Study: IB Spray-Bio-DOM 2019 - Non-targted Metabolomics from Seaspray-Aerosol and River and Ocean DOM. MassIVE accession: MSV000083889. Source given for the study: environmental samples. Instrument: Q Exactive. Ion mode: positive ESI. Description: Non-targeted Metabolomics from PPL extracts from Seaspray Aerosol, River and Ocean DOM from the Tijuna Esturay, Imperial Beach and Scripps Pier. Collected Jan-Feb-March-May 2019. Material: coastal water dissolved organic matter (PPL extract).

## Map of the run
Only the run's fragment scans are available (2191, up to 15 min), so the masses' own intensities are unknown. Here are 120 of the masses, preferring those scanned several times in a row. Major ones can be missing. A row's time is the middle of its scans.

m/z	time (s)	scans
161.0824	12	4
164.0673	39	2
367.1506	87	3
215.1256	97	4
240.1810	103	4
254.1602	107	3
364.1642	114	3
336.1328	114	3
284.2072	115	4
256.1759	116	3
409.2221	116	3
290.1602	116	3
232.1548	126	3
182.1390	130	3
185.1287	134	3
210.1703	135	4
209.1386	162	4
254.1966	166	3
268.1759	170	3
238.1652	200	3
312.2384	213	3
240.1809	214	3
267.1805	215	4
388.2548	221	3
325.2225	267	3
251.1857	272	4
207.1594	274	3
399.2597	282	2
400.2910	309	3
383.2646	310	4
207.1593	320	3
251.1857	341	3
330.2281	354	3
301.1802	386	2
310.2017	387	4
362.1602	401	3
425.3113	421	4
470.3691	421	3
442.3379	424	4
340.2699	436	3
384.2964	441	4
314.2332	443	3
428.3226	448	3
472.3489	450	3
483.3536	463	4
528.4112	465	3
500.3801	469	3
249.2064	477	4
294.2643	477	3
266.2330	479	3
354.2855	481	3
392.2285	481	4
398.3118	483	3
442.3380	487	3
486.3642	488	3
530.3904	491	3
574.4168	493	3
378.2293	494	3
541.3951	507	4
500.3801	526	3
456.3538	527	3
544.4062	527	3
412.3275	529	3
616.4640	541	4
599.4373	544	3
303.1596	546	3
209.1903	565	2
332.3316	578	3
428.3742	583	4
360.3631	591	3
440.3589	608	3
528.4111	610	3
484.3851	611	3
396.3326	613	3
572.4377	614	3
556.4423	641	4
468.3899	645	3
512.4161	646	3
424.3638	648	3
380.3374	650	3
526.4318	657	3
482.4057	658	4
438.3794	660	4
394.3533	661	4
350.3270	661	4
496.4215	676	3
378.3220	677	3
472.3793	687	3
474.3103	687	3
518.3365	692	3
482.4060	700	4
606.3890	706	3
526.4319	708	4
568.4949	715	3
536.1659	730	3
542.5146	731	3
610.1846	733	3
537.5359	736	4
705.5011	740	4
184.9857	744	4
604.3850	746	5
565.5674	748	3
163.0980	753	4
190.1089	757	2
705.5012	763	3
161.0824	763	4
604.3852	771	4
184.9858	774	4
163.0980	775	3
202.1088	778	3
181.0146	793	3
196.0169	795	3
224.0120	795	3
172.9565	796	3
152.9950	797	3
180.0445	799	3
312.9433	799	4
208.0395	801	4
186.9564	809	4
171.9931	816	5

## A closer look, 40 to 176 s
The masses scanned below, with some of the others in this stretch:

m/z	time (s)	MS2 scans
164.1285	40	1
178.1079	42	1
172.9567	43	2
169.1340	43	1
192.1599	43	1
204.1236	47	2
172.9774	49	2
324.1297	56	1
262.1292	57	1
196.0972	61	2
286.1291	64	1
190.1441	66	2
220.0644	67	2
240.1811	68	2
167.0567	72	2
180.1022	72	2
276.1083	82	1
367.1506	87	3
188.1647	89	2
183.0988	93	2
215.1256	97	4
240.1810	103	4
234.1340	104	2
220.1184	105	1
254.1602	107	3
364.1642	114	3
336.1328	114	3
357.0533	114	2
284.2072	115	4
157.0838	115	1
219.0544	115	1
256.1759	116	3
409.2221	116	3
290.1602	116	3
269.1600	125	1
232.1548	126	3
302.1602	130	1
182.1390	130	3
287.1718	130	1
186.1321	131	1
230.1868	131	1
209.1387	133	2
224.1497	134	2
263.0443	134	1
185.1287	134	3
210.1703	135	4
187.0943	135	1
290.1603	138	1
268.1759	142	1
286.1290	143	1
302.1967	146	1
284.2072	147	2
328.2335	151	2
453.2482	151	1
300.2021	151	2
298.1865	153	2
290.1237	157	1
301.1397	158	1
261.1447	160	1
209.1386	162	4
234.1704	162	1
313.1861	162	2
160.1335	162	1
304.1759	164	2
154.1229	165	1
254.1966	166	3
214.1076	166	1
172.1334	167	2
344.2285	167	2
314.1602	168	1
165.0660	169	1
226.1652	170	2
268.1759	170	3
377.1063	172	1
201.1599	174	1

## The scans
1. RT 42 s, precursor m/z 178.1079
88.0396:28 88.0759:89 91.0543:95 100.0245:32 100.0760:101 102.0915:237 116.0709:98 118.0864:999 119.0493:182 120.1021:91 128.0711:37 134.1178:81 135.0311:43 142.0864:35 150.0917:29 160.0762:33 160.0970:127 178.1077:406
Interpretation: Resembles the [M+H]+ spectrum of 2-Amino-4-ethoxy-3-hydroxybutanoic acid (CCOCC(O)C(N)C(=O)O, m/z 164.0917); the precursor differs by +CH2. Ion C7H16NO4+, neutral C7H15NO4. The formula is firmer than the structure.
Peaks:
- 88.0396: C3H6NO2+
- 88.0759: C4H10NO+
- 100.0760: C5H10NO+
- 102.0915: C5H12NO+
- 116.0709: C5H10NO2+
- 118.0864: C5H12NO2+
- 128.0711: C6H10NO2+
- 142.0864: C7H12NO2+
- 160.0970: C7H14NO3+
- 178.1077: precursor

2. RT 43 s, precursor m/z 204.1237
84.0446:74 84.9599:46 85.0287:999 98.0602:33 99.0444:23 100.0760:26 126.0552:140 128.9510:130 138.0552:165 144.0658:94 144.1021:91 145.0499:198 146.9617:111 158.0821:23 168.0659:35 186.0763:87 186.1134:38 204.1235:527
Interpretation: Tentatively Acetylcarnitine, CC(=O)OC(CC(=O)O)C[N+](C)(C)C or a related isomer (C9H18NO4, [M]+).
Peaks:
- 84.0446: C4H6NO+
- 85.0287: C4H5O2+
- 126.0552: C6H8NO2+
- 138.0552: C7H8NO2+
- 144.0658: C6H10NO3+
- 144.1021: C7H14NO2+
- 145.0499: C6H9O4+
- 204.1235: precursor

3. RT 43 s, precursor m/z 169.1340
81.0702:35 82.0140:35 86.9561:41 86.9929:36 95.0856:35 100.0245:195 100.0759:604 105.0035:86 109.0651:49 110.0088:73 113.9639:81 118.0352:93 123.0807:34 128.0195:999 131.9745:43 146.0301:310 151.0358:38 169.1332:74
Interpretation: Tentative composition C9H17N2O+. Much of the strong signal is not assigned to this ion.

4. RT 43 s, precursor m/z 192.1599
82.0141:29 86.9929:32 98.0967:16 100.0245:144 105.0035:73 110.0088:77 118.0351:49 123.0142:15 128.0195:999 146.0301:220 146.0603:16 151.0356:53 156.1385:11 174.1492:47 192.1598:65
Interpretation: Ion formula C9H22NO3+; adduct and structure open. A better scan would help confirm this. Much of the strong signal is not assigned to this ion.

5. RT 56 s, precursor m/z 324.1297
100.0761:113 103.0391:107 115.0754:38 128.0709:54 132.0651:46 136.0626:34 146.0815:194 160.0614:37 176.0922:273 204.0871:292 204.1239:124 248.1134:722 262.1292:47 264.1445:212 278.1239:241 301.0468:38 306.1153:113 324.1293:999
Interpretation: Ion C12H22NO9+, likely [M+H]+ of C12H21NO9; structure open.
Peaks:
- 100.0761: C5H10NO+
- 103.0391: C4H7O3+
- 115.0754: C6H11O2+
- 128.0709: C6H10NO2+
- 132.0651: C5H10NO3+
- 146.0815: C6H12NO3+
- 160.0614: C6H10NO4+
- 176.0922: C7H14NO4+
- 204.0871: C8H14NO5+
- 204.1239: C9H18NO4+
- 248.1134: C10H18NO6+
- 262.1292: C11H20NO6+
- 278.1239: C11H20NO7+
- 324.1293: precursor

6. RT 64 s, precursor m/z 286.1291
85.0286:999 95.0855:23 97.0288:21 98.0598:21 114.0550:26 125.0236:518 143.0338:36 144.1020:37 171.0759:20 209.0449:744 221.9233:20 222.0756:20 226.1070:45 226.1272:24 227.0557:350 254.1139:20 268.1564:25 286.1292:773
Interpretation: Ion formula C13H20NO6+; adduct and structure open.
Peaks:
- 85.0286: C4H5O2+
- 125.0236: C6H5O3+
- 209.0449: C10H9O5+
- 226.1070: C11H16NO4+
- 227.0557: C10H11O6+
- 286.1292: precursor

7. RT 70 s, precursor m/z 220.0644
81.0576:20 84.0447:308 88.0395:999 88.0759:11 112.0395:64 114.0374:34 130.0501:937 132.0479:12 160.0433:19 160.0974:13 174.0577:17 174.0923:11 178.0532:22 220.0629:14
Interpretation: Ion C8H14NO4S+, likely [M+H]+ of C8H13NO4S; structure open. Class: Carboxylic acids and derivatives.
Ranked candidates for C8H13NO4S [M+H]+:
- N-acetylalliin, C=CCS(=O)CC(NC(C)=O)C(=O)O 0.13
- none of these 0.87
Peaks:
- 84.0447: C4H6NO+
- 88.0395: C3H6NO2+
- 112.0395: C5H6NO2+
- 130.0501: C5H8NO3+
- 220.0629: precursor

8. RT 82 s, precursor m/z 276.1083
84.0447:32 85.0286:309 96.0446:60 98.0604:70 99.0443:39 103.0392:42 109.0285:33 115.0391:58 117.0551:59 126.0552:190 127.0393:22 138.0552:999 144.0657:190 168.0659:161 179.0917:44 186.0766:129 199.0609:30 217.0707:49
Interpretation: Ion formula C11H18NO7+; adduct and structure open. Class: Organooxygen compounds.
Peaks:
- 85.0286: C4H5O2+
- 96.0446: C5H6NO+
- 98.0604: C5H8NO+
- 103.0392: C4H7O3+
- 115.0391: C5H7O3+
- 117.0551: C5H9O3+
- 126.0552: C6H8NO2+
- 138.0552: C7H8NO2+
- 144.0657: C6H10NO3+
- 168.0659: C8H10NO3+
- 179.0917: C7H15O5+
- 186.0766: C8H12NO4+
- 217.0707: C9H13O6+

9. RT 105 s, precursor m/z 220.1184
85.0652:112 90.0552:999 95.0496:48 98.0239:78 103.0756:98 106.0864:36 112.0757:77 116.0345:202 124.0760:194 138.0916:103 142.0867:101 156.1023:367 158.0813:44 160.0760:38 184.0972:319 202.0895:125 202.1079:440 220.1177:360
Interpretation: Formula C9H17NO5, ion [M+H]+. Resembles pantothenic acid (CC(C)(CO)C(O)C(=O)NCCC(=O)O) but not peak for peak; possibly an isomer. Compound class: Organic oxygen compounds / Organooxygen compounds.
Peaks:
- 85.0652: C5H9O+
- 90.0552: C3H8NO2+
- 95.0496: C6H7O+
- 98.0239: C4H4NO2+
- 103.0756: C5H11O2+
- 116.0345: C4H6NO3+
- 124.0760: C7H10NO+
- 142.0867: C7H12NO2+
- 156.1023: C8H14NO2+
- 184.0972: C9H14NO3+
- 202.1079: C9H16NO4+
- 220.1177: precursor

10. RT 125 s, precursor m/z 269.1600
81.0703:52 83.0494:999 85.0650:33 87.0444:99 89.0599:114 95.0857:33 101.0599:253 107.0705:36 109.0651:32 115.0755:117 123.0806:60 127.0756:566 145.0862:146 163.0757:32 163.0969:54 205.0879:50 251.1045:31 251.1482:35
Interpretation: Ion C11H25O7+, likely [M+H]+ of C11H24O7; structure open.
Ranked candidates for C11H24O7 [M+H]+:
- OCCOCCOCCOCC(CO)(CO)CO 0.14
- OCCOCC(CO)(COCCO)COCCO 0.03
- OCCOCCC(O)C(O)(CO)CCOCCO 0.03
- none of these 0.80
Peaks:
- 81.0703: C6H9+
- 83.0494: C5H7O+
- 87.0444: C4H7O2+
- 89.0599: C4H9O2+
- 101.0599: C5H9O2+
- 115.0755: C6H11O2+
- 123.0806: C8H11O+
- 127.0756: C7H11O2+
- 145.0862: C7H13O3+
- 163.0969: C7H15O4+

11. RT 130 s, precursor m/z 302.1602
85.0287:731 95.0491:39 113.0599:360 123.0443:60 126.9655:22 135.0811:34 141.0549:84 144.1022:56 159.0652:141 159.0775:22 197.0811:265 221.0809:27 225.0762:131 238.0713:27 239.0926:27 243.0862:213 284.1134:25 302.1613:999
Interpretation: [M+H]+ of CAR 7:2;O2, C14H23NO6 (rule-based lipid annotation).
Peaks:
- 85.0287: C4H5O2+
- 95.0491: C6H7O+
- 113.0599: C6H9O2+
- 123.0443: C7H7O2+
- 135.0811: C9H11O+
- 141.0549: C7H9O3+
- 144.1022: C7H14NO2+
- 159.0652: C7H11O4+
- 197.0811: C10H13O4+
- 225.0762: C11H13O5+
- 243.0862: C11H15O6+
- 302.1613: precursor

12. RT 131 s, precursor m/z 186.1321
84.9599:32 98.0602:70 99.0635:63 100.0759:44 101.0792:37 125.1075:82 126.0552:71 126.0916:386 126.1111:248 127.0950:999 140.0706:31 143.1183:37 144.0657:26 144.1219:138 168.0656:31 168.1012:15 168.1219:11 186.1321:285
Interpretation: Ion formula C9H17N2O2+; adduct and structure open. The selected precursor is its M+1 isotope peak.

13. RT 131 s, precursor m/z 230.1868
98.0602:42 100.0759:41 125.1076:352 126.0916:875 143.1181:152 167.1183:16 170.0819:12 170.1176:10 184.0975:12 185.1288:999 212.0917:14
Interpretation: Ion formula C11H24N3O2+; adduct and structure open.
Peaks:
- 98.0602: C5H8NO+
- 100.0759: C5H10NO+
- 125.1076: C7H13N2+
- 126.0916: C7H12NO+
- 143.1181: C7H15N2O+
- 185.1288: C9H17N2O2+

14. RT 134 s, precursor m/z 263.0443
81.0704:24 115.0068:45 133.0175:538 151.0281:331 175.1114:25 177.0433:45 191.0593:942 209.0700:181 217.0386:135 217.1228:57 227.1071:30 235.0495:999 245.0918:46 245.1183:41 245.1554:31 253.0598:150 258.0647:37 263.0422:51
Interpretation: Neutral losses: CO to 235.0495, CH2O2 to 217.0386. No formula scored well. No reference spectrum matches.

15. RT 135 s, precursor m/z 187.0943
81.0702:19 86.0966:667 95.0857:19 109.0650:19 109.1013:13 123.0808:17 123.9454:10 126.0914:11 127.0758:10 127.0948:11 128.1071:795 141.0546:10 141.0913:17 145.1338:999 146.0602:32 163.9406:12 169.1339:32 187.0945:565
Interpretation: No formula scored well. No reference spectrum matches.

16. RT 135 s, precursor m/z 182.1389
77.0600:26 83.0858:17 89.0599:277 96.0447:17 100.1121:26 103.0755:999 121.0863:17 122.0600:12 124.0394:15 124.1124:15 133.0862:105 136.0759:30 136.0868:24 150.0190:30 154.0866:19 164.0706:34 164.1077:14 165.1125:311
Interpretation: [M+NH4]+ of C7H16O4, probably Triethylene glycol monomethyl ether, COCCOCCOCCO. Class: Organooxygen compounds.
Ranked candidates for C7H16O4 [M+NH4]+:
- Triethylene glycol monomethyl ether, COCCOCCOCCO 0.80
- none of these 0.20
Peaks:
- 89.0599: C4H9O2+
- 103.0755: C5H11O2+ (*CCOCCOC)
- 133.0862: C6H13O3+
- 165.1125: C7H17O4+

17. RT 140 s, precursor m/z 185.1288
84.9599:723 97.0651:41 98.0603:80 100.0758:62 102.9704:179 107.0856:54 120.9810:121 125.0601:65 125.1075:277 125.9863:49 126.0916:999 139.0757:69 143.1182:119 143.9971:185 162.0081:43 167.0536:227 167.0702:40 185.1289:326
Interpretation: Tentatively N-[3-(2-oxopyrrolidin-1-yl)propyl]acetamide, CC(=O)NCCCN1CCCC1=O or a related isomer (C9H16N2O2, [M+H]+).

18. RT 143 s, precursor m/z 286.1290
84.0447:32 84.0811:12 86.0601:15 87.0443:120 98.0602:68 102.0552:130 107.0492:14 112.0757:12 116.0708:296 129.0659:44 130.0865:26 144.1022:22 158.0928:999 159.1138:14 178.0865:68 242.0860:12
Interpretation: By mass alone: 158.0928 C6H12N3O2+, 116.0708 C5H10NO2+, 102.0552 C4H8NO2+, 98.0602 C5H8NO+, 87.0443 C4H7O2+. No formula scored well. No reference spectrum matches.

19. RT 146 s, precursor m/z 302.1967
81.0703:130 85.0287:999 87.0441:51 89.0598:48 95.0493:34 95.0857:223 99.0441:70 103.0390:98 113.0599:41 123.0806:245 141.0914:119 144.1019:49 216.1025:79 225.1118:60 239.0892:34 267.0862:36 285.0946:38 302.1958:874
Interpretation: Lipid: CAR 8:1;O (C15H27NO5, [M+H]+).
Peaks:
- 81.0703: C6H9+
- 85.0287: C4H5O2+
- 87.0441: C4H7O2+
- 89.0598: C4H9O2+
- 95.0857: C7H11+
- 99.0441: C5H7O2+
- 103.0390: C4H7O3+
- 113.0599: C6H9O2+
- 123.0806: C8H11O+
- 141.0914: C8H13O2+
- 144.1019: C7H14NO2+
- 225.1118: C12H17O4+
- 302.1958: precursor

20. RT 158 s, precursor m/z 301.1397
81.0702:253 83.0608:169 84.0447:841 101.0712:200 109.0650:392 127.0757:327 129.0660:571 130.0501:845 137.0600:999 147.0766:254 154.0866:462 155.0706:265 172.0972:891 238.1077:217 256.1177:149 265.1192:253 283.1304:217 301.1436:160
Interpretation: Ion formula C13H21N2O6+; adduct and structure open. Class: Carboxylic acids and derivatives.
Peaks:
- 81.0702: C6H9+
- 83.0608: C4H7N2+
- 84.0447: C4H6NO+
- 101.0712: C4H9N2O+
- 109.0650: C7H9O+
- 127.0757: C7H11O2+
- 129.0660: C5H9N2O2+
- 130.0501: C5H8NO3+
- 137.0600: C8H9O2+
- 147.0766: C5H11N2O3+
- 154.0866: C8H12NO2+
- 155.0706: C8H11O3+
- 172.0972: C8H14NO3+
- 238.1077: C12H16NO4+
- 256.1177: C12H18NO5+
- 265.1192: C13H17N2O4+

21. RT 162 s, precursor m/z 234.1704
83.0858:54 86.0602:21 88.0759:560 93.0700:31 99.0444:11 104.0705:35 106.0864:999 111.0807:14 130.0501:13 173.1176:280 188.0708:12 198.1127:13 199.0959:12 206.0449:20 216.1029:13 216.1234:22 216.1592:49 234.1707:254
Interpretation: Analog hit: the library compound | O=C(CCCCCCCCCO)N(CCO)CCO | [M+H]+ | delta -42.0470 | -C3H6. Ion C11H24NO4+, neutral C11H23NO4. Probably C3H6 fewer (shorter chain); the site is not known. Treat the relationship as a lead only.
Peaks:
- 83.0858: C6H11+
- 86.0602: C4H8NO+
- 88.0759: C4H10NO+
- 93.0700: C7H9+
- 106.0864: C4H12NO2+
- 111.0807: C7H11O+
- 173.1176: C9H17O3+
- 216.1592: C11H22NO3+
- 234.1707: precursor

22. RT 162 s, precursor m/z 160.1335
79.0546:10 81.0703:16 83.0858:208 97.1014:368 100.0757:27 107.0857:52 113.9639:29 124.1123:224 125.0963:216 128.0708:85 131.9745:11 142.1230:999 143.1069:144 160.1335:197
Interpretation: Putatively Pregabalin (C8H17NO2, [M+H]+): CC(C)CC(CN)CC(=O)O Alternative with the same formula: 8-aminooctanoic acid (NCCCCCCCC(=O)O). (Organic acids and derivatives > Carboxylic acids and derivatives).
Peaks:
- 83.0858: C6H11+
- 97.1014: C7H13+
- 124.1123: C8H14N+
- 125.0963: C8H13O+
- 142.1230: C8H16NO+
- 143.1069: C8H15O2+
- 160.1335: precursor

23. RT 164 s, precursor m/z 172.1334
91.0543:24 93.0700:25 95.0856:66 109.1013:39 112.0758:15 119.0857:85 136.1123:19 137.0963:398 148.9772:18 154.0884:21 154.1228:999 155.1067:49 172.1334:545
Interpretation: [M+H]+, C9H17NO2, NCC1(CC(=O)O)CCCCC1, gabapentin [level 2] Stereochemistry is not determined.
Peaks:
- 91.0543: C7H7+
- 93.0700: C7H9+
- 95.0856: C7H11+
- 109.1013: C8H13+
- 119.0857: C9H11+
- 136.1123: C9H14N+
- 137.0963: C9H13O+
- 154.1228: C9H16NO+
- 155.1067: C9H15O2+
- 172.1334: precursor

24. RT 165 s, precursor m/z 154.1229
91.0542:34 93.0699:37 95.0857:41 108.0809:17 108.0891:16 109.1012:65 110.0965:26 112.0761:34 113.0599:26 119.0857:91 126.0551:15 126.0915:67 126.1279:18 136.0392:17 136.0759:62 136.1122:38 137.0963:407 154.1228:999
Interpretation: Comes out with scan 23, and together they fit one molecule, C9H17NO2, as [M+H]+ there and [M+H-H2O]+ here. So this ion is probably C9H16NO+.
Peaks:
- 91.0542: C7H7+
- 93.0699: C7H9+
- 95.0857: C7H11+
- 108.0809: C7H10N+
- 109.1012: C8H13+
- 110.0965: C7H12N+
- 112.0761: C6H10NO+
- 119.0857: C9H11+
- 126.0915: C7H12NO+
- 126.1279: C8H16N+
- 136.1122: C9H14N+
- 137.0963: C9H13O+
- 154.1228: precursor

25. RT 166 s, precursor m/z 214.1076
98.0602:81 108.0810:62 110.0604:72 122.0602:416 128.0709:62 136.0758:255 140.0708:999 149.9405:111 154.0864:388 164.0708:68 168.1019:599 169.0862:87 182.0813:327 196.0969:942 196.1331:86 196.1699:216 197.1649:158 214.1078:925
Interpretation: Ion formula C10H16NO4+; adduct and structure open.
Peaks:
- 98.0602: C5H8NO+
- 108.0810: C7H10N+
- 110.0604: C6H8NO+
- 122.0602: C7H8NO+
- 128.0709: C6H10NO2+
- 136.0758: C8H10NO+
- 140.0708: C7H10NO2+
- 154.0864: C8H12NO2+
- 164.0708: C9H10NO2+
- 168.1019: C9H14NO2+
- 169.0862: C9H13O3+
- 182.0813: C9H12NO3+
- 196.0969: C10H14NO3+
- 214.1078: precursor

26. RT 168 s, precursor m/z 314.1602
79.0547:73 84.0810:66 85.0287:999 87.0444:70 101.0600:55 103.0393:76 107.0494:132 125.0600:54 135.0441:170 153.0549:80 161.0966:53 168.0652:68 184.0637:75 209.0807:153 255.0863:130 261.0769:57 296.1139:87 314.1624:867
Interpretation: Neutral losses: C3H9N to 255.0863. Tentative formulas, best first: C15H24NO6+, score 0.64. If C15H24NO6+: fragments: 255.0863 C12H15O6+, 209.0807 C11H13O4+, 168.0652 C8H10NO3+, 161.0966 C11H13O+, 153.0549 C8H9O3+, 135.0441 C8H7O2+, 125.0600 C7H9O2+, 107.0494 C7H7O+, 103.0393 C4H7O3+, 101.0600 C5H9O2+, 87.0444 C4H7O2+, 85.0287 C4H5O2+, 84.0810 C5H10N+, 79.0547 C6H7+. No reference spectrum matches.

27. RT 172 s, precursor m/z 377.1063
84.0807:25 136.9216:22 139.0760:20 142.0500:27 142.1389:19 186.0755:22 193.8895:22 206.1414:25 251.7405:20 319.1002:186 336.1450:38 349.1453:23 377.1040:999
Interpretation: By mass alone: 142.0500 C6H8NO3+, 139.0760 C8H11O2+, 84.0807 C5H10N+. No formula scored well. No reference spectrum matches.

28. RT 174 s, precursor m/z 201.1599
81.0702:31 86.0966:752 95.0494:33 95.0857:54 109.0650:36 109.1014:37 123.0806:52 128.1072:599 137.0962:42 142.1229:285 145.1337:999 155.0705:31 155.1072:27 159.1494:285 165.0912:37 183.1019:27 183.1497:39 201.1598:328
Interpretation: Ion C10H21N2O2+, likely [M+H]+ of C10H20N2O2; structure open. Class: Carboxylic acids and derivatives.
Ranked candidates for C10H20N2O2 [M+H]+:
- CCC(=O)NCCCCCNC(C)=O (in silico) 0.12
- none of these 0.88
Peaks:
- 86.0966: C5H12N+
- 95.0857: C7H11+
- 123.0806: C8H11O+
- 128.1072: C7H14NO+
- 137.0962: C9H13O+
- 142.1229: C8H16NO+
- 145.1337: C7H17N2O+
- 159.1494: C8H19N2O+
- 201.1598: precursor

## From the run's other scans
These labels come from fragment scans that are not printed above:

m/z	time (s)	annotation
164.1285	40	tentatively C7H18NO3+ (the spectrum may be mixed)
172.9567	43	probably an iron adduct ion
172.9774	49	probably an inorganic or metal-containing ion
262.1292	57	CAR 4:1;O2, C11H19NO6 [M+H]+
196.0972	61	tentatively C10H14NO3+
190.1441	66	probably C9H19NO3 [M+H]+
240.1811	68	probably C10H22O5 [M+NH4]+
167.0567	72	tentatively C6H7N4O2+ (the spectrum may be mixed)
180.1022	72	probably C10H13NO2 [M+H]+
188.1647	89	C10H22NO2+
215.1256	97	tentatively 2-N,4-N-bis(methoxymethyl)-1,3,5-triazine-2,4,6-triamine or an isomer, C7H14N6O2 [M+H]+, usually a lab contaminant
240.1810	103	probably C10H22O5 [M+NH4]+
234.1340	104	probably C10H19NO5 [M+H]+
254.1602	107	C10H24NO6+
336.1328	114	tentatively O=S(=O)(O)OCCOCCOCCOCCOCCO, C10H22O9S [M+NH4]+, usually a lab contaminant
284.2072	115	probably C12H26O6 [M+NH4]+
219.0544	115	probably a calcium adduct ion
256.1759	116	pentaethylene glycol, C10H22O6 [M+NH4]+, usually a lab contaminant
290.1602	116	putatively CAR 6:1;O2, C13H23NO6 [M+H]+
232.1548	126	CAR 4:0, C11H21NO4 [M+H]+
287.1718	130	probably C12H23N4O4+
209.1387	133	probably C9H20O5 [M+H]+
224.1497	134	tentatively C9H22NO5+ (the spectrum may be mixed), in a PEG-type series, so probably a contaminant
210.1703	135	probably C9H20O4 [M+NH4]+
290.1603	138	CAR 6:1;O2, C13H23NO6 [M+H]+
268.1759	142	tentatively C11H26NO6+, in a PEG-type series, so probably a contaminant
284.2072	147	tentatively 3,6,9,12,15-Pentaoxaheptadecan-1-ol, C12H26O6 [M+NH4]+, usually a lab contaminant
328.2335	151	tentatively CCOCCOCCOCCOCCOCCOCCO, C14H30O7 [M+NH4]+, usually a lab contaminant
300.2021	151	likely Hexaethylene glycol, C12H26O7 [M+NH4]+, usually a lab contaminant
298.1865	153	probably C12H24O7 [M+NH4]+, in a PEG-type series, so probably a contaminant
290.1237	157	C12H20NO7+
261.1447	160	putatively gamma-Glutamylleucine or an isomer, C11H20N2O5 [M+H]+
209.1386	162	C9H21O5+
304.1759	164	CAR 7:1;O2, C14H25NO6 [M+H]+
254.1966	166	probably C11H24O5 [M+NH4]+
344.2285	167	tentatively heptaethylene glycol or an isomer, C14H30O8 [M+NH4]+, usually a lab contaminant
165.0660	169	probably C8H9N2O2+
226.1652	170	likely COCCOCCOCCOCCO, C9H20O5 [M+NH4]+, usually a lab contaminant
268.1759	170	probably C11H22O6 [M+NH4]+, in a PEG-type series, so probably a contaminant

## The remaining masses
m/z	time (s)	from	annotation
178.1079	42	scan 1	probably C7H15NO4 [M+H]+
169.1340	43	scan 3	tentatively C9H17N2O+ (the spectrum may be mixed)
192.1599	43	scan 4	probably C9H22NO3+ (the spectrum may be mixed)
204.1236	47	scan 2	tentatively Acetylcarnitine or an isomer, C9H18NO4 [M]+
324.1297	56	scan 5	probably C12H21NO9 [M+H]+
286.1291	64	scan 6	C13H20NO6+
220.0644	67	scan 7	probably C8H13NO4S [M+H]+
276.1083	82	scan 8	C11H18NO7+
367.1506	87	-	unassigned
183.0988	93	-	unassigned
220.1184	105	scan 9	tentatively pantothenic acid or an isomer, C9H17NO5 [M+H]+
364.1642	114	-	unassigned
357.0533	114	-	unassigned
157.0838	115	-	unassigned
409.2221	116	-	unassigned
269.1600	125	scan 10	probably C11H24O7 [M+H]+
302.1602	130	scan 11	CAR 7:2;O2, C14H23NO6 [M+H]+
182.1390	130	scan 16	likely Triethylene glycol monomethyl ether, C7H16O4 [M+NH4]+, usually a lab contaminant
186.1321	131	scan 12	perhaps an isotope peak of C9H17N2O2+
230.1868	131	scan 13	C11H24N3O2+
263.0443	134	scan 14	unassigned
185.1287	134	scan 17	tentatively N-[3-(2-oxopyrrolidin-1-yl)propyl]acetamide or an isomer, C9H16N2O2 [M+H]+
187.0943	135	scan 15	unassigned
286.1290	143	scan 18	unassigned
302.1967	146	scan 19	CAR 8:1;O, C15H27NO5 [M+H]+
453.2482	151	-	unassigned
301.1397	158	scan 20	C13H21N2O6+
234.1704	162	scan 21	probably C11H23NO4 [M+H]+
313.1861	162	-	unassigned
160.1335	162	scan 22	putatively Pregabalin or an isomer, C8H17NO2 [M+H]+
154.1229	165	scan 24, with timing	probably [M+H-H2O]+ of the molecule that gives 172.1334 (putatively gabapentin)
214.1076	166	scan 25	C10H16NO4+
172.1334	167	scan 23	putatively gabapentin, C9H17NO2 [M+H]+
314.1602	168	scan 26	unassigned
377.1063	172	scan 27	unassigned
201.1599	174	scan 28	probably C10H20N2O2 [M+H]+

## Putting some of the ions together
- At 167 s, 2 masses probably come from one molecule, putatively gabapentin (C9H17NO2): 172.1334 [M+H]+ and 154.1229 [M+H-H2O]+.